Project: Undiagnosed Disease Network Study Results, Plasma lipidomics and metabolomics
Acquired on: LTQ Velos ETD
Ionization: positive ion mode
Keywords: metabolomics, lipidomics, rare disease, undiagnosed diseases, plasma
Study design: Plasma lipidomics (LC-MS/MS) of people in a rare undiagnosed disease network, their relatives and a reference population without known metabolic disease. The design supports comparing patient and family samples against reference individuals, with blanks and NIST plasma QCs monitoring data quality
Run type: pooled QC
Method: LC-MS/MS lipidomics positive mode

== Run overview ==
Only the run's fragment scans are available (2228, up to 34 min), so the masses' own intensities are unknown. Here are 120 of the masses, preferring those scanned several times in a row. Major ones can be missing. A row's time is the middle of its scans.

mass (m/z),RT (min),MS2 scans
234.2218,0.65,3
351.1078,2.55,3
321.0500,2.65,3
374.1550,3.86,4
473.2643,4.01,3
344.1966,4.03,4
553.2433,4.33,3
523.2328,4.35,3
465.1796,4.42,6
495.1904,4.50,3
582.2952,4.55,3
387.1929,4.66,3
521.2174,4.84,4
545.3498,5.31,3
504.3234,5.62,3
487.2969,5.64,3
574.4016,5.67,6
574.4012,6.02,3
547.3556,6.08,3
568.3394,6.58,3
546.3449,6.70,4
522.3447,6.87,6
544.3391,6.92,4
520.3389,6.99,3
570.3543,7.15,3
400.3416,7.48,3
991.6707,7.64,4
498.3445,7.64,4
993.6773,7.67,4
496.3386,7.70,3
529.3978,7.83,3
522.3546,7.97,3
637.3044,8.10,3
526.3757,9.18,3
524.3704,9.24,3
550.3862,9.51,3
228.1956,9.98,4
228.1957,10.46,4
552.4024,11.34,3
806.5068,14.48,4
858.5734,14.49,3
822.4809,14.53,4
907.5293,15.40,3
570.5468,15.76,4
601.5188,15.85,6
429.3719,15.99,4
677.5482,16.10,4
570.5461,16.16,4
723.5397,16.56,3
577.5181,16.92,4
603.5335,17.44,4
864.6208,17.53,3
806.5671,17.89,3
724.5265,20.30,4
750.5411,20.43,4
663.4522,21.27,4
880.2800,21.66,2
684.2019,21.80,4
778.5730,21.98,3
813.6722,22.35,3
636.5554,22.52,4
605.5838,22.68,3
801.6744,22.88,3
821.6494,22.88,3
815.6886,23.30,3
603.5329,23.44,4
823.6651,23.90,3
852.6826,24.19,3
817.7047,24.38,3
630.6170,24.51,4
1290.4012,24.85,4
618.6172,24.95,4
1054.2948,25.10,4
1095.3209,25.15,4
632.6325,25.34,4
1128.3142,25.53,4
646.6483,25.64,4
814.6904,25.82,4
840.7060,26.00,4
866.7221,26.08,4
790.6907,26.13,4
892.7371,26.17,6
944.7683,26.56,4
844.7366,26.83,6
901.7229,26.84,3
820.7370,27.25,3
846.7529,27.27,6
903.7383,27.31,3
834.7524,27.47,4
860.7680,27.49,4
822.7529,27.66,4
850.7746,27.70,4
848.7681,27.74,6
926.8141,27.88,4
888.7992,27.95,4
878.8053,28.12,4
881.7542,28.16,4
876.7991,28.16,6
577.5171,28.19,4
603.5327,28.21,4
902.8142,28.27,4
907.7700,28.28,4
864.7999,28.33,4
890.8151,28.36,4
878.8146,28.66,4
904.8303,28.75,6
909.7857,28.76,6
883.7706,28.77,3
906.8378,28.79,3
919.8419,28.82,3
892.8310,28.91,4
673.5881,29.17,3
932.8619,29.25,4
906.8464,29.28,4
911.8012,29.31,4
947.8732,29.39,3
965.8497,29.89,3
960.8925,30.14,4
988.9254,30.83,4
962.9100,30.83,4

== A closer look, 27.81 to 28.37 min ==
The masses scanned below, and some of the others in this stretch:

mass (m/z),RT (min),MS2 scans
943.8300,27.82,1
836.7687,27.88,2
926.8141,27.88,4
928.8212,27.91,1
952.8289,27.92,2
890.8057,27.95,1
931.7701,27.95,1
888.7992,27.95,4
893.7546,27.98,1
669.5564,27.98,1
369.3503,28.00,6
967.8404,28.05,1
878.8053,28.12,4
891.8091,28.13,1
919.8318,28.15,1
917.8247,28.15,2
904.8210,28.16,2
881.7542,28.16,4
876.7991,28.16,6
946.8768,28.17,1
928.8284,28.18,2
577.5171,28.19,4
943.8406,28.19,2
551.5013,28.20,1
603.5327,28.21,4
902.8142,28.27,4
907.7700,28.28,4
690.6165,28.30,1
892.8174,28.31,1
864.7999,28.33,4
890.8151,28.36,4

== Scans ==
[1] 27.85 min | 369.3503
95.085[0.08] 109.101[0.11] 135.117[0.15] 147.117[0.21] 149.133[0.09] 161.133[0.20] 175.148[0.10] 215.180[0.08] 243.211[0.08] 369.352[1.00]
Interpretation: The ion is C27H45+. Estimated probability 1.00.
Annotated peaks:
95.085 = C7H11+
109.101 = C8H13+
135.117 = C10H15+
147.117 = C11H15+
149.133 = C11H17+
161.133 = C12H17+
175.148 = C13H19+
215.180 = C16H23+
243.211 = C18H27+
369.352 = C27H45+ (precursor)

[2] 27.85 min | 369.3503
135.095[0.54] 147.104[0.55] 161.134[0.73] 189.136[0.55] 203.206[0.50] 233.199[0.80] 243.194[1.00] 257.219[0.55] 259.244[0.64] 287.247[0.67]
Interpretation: Tentative composition C27H45+. A better scan would help confirm this. Much of the strong signal is not assigned to this ion.

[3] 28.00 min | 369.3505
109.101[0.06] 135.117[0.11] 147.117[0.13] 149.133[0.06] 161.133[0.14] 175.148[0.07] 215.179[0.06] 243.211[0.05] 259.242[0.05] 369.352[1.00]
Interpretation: The ion is C27H45+. Estimated probability 1.00.
Annotated peaks:
109.101 = C8H13+
135.117 = C10H15+
147.117 = C11H15+
149.133 = C11H17+
161.133 = C12H17+
175.148 = C13H19+
215.179 = C16H23+
243.211 = C18H27+
259.242 = C19H31+
369.352 = C27H45+ (precursor)

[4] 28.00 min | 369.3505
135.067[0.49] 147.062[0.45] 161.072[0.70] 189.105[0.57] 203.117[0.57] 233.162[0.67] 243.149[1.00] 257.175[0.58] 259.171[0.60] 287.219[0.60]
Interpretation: The ion is C27H45+. A better scan would help confirm this. Much of the strong signal is not assigned to this ion.

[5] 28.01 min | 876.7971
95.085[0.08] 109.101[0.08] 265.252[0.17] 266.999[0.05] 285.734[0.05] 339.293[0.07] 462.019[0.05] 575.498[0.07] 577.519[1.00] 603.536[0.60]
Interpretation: triacylglycerol; TG 52:2; C55H102O6; [M+NH4]+.
Annotated peaks:
95.085 = C7H11+
109.101 = C8H13+
265.252 = C18H33O+
577.519 = C37H69O4+
603.536 = C39H71O4+

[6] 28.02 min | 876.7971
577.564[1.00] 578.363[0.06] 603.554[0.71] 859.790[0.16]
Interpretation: Tentative composition C55H106NO6+.

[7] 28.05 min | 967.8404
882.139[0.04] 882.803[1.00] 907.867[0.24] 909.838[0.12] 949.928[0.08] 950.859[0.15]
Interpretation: Tentative composition C61H111N2O6+. This ion alone may not settle the call. Estimated probability 0.68.
Annotated peaks:
909.838 = C59H109N2O4+ loss of C2H2O2

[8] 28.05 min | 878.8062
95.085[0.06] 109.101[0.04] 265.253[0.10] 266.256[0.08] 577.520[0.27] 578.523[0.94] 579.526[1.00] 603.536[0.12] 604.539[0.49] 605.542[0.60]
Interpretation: The ion is C55H106NO6+. What was isolated is the M+2 isotope of that ion.

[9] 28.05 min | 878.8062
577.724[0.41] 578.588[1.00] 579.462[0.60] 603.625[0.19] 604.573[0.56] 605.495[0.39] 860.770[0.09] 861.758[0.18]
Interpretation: Tentative composition C55H106NO6+. What was isolated is the M+2 isotope of that ion.

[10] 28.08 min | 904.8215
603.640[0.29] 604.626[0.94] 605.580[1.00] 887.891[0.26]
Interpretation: Tentative composition C57H108NO6+. What was isolated is the M+2 isotope of that ion.

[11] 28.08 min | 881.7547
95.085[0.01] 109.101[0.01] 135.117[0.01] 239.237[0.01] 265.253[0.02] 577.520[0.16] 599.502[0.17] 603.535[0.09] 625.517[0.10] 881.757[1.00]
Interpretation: Appears at about the same time as scan 5, and the two masses fit one molecule, C55H102O6, as [M+NH4]+ there and [M+Na]+ here. The ion is then C55H102NaO6+.
Annotated peaks:
95.085 = C7H11+
109.101 = C8H13+
135.117 = C10H15+
239.237 = C16H31O+
265.253 = C18H33O+
577.520 = C37H69O4+
603.535 = C39H71O4+
625.517 = C39H70NaO4+
881.757 = C55H102NaO6+ (precursor)

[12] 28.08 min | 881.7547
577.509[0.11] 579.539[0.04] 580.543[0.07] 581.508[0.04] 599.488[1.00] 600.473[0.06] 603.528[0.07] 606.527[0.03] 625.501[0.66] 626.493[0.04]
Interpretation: Elutes with scan 5, and together they fit one molecule, C55H102O6, as [M+NH4]+ there and [M+Na]+ here. So this ion is probably C55H102NaO6+.

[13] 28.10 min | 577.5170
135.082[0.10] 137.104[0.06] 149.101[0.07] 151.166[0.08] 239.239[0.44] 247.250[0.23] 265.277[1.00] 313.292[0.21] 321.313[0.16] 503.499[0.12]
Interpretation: Tentative composition C37H69O4+. A better scan would help confirm this.

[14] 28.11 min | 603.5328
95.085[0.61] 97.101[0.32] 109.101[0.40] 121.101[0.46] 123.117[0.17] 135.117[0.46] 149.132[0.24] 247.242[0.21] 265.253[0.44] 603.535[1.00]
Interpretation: The ion is C39H71O4+. Estimated probability 1.00.
Annotated peaks:
95.085 = C7H11+
97.101 = C7H13+
109.101 = C8H13+
121.101 = C9H13+
123.117 = C9H15+
135.117 = C10H15+
149.132 = C11H17+
247.242 = C18H31+
265.253 = C18H33O+
603.535 = C39H71O4+ (precursor)

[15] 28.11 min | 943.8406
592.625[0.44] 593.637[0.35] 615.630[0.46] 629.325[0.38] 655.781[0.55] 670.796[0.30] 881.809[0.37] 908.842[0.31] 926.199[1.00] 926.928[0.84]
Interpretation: Tentative composition C59H111N2O6+. This ion alone may not settle the call.

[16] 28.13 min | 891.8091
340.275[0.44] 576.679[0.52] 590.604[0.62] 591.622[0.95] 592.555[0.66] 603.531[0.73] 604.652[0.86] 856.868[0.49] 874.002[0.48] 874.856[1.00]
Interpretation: Tentative composition C55H107N2O6+. This ion alone may not settle the call.

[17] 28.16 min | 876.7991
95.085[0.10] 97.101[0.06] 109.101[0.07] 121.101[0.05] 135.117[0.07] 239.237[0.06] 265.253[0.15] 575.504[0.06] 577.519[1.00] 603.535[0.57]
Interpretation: Level 3: TG 52:2 | C55H102O6 | [M+NH4]+.
Annotated peaks:
95.085 = C7H11+
97.101 = C7H13+
109.101 = C8H13+
121.101 = C9H13+
135.117 = C10H15+
239.237 = C16H31O+
265.253 = C18H33O+
575.504 = C37H67O4+
577.519 = C37H69O4+
603.535 = C39H71O4+

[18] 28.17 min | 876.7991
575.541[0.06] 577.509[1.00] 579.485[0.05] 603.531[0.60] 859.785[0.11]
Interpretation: The ion is C55H106NO6+.

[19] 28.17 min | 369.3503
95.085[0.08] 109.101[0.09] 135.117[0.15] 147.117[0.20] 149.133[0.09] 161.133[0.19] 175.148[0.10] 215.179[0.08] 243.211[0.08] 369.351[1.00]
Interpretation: The ion is C27H45+. Estimated probability 1.00. Class: Steroids and steroid derivatives.
Annotated peaks:
95.085 = C7H11+
109.101 = C8H13+
135.117 = C10H15+
147.117 = C11H15+
149.133 = C11H17+
161.133 = C12H17+
175.148 = C13H19+
215.179 = C16H23+
243.211 = C18H27+
369.351 = C27H45+ (precursor)

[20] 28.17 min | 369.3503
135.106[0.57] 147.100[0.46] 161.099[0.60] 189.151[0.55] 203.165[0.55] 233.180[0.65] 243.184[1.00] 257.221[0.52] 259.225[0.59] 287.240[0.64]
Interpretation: The ion is C27H45+. A better scan would help confirm this. Much of the strong signal is not assigned to this ion.

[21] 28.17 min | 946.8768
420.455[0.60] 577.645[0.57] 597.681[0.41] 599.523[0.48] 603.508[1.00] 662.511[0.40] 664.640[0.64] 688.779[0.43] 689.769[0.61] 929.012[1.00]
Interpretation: Tentative composition C60H116NO6+.

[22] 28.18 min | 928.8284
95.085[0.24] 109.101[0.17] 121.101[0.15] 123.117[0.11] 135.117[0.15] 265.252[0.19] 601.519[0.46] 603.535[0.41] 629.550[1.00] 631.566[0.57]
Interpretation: Level 3: TG 56:4 | C59H106O6 | [M+NH4]+. Sum composition; the individual chains are not resolved.
Annotated peaks:
95.085 = C7H11+
109.101 = C8H13+
121.101 = C9H13+
123.117 = C9H15+
135.117 = C10H15+
265.252 = C18H33O+
601.519 = C39H69O4+
603.535 = C39H71O4+
629.550 = C41H73O4+
631.566 = C41H75O4+

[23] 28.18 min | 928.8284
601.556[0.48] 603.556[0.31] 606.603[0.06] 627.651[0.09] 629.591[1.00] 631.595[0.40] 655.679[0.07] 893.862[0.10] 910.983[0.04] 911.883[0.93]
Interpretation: The ion is C59H110NO6+. A better scan would help confirm this.

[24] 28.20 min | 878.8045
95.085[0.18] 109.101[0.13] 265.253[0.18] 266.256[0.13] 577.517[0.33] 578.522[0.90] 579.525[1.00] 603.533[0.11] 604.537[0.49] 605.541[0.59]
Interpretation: Tentative composition C55H106NO6+. What was isolated is the M+2 isotope of that ion.

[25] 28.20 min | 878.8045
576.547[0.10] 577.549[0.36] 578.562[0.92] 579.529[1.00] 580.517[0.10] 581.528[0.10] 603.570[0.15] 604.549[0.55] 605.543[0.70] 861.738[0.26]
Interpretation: The ion is C55H106NO6+. What was isolated is the M+2 isotope of that ion.

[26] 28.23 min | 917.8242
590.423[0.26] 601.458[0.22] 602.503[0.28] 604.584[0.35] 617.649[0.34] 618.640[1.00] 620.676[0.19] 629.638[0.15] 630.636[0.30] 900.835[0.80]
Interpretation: Tentative composition C57H109N2O6+. This ion alone may not settle the call.

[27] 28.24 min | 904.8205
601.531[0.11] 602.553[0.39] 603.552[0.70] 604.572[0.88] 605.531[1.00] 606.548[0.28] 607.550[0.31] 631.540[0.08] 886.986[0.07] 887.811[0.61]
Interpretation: Tentative composition C57H108NO6+. What was isolated is the M+2 isotope of that ion.

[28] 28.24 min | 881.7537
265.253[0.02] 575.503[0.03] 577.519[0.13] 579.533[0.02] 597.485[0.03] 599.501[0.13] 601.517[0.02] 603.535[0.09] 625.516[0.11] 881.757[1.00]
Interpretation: This mass peaks at the same time as that of scan 5, and the two masses fit one molecule, C55H102O6, as [M+NH4]+ there and [M+Na]+ here. So this ion is probably C55H102NaO6+.
Annotated peaks:
265.253 = C18H33O+
575.503 = C37H67O4+
577.519 = C37H69O4+
597.485 = C37H66NaO4+
603.535 = C39H71O4+
625.516 = C39H70NaO4+
881.757 = C55H102NaO6+ (precursor)

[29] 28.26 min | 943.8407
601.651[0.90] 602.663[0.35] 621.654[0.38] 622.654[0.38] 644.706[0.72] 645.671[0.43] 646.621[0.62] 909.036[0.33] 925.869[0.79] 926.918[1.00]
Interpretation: Tentative composition C59H111N2O6+. This ion alone may not settle the call.

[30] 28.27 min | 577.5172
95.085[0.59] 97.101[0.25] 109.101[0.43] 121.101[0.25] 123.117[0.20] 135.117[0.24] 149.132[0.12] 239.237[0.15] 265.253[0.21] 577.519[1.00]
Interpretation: The ion is C37H69O4+. Estimated probability 1.00.
Annotated peaks:
95.085 = C7H11+
97.101 = C7H13+
109.101 = C8H13+
121.101 = C9H13+
123.117 = C9H15+
135.117 = C10H15+
149.132 = C11H17+
239.237 = C16H31O+
265.253 = C18H33O+
577.519 = C37H69O4+ (precursor)

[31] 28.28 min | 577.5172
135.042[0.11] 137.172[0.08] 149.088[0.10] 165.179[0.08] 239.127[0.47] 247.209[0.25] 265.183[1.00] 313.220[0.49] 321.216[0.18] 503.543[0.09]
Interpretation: The ion is C37H69O4+. A better scan would help confirm this.

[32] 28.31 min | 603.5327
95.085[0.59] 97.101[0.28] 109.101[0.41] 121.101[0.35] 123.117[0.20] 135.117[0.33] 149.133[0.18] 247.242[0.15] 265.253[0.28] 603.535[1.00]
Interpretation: The ion is C39H71O4+. Estimated probability 1.00.
Annotated peaks:
95.085 = C7H11+
97.101 = C7H13+
109.101 = C8H13+
121.101 = C9H13+
123.117 = C9H15+
135.117 = C10H15+
149.133 = C11H17+
247.242 = C18H31+
265.253 = C18H33O+
603.535 = C39H71O4+ (precursor)

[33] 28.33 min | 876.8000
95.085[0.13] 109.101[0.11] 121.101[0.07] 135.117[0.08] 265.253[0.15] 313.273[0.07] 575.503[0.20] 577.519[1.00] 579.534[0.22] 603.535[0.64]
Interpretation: triacylglycerol; TG 52:2; C55H102O6; [M+NH4]+. Only the total of carbons and double bonds is known.
Annotated peaks:
95.085 = C7H11+
109.101 = C8H13+
121.101 = C9H13+
135.117 = C10H15+
265.253 = C18H33O+
313.273 = C19H37O3+
575.503 = C37H67O4+
577.519 = C37H69O4+
579.534 = C37H71O4+
603.535 = C39H71O4+

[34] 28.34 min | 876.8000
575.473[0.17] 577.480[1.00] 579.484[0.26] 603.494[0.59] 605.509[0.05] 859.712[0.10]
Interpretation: The ion is C55H106NO6+.

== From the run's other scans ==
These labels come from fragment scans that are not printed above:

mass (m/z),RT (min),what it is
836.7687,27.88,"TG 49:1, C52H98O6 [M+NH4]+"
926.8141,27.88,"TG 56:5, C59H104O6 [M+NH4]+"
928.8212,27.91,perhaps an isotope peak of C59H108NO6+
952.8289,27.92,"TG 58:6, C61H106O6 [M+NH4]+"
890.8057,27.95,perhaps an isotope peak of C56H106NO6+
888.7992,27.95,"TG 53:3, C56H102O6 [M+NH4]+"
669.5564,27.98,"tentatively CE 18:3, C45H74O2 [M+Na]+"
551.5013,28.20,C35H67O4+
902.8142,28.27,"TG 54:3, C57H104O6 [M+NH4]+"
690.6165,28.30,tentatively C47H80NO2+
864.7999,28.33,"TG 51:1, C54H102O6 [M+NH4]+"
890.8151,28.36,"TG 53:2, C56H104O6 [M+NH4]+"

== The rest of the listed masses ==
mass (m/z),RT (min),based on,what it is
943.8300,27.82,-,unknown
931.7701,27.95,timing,probably [M+Na]+ of the molecule that gives 926.8141 (TG 56:5)
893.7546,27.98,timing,probably [M+Na]+ of the molecule that gives 888.7992 (TG 53:3)
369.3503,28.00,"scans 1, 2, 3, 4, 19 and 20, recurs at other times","C27H45+ (perhaps background, or a peak's tail)"
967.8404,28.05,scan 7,tentatively C61H111N2O6+
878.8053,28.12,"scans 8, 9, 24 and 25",perhaps an isotope peak of C55H106NO6+
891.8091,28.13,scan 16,tentatively C55H107N2O6+
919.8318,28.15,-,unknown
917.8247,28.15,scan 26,tentatively C57H109N2O6+
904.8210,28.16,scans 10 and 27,perhaps an isotope peak of C57H108NO6+
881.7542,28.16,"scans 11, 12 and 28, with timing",probably [M+Na]+ of the molecule that gives 876.7991 (TG 52:2)
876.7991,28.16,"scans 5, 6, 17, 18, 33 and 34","TG 52:2, C55H102O6 [M+NH4]+"
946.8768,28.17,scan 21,tentatively C60H116NO6+
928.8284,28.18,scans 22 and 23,"TG 56:4, C59H106O6 [M+NH4]+"
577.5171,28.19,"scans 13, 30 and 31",tentatively C37H69O4+
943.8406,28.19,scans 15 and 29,tentatively C59H111N2O6+
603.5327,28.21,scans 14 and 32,C39H71O4+
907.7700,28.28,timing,probably [M+Na]+ of the molecule that gives 902.8142 (TG 54:3)
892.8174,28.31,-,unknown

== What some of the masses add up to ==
- At 27.88 min, 2 masses probably come from one molecule, TG 56:5 (C59H104O6): 926.8141 [M+NH4]+ and 931.7701 [M+Na]+.
- At 27.95 min, 2 masses probably come from one molecule, TG 53:3 (C56H102O6): 888.7992 [M+NH4]+ and 893.7546 [M+Na]+.
- At 28.16 min, 2 masses probably come from one molecule, TG 52:2 (C55H102O6): 876.7991 [M+NH4]+ and 881.7542 [M+Na]+.
- At 28.27 min, 2 masses probably come from one molecule, TG 54:3 (C57H104O6): 902.8142 [M+NH4]+ and 907.7700 [M+Na]+.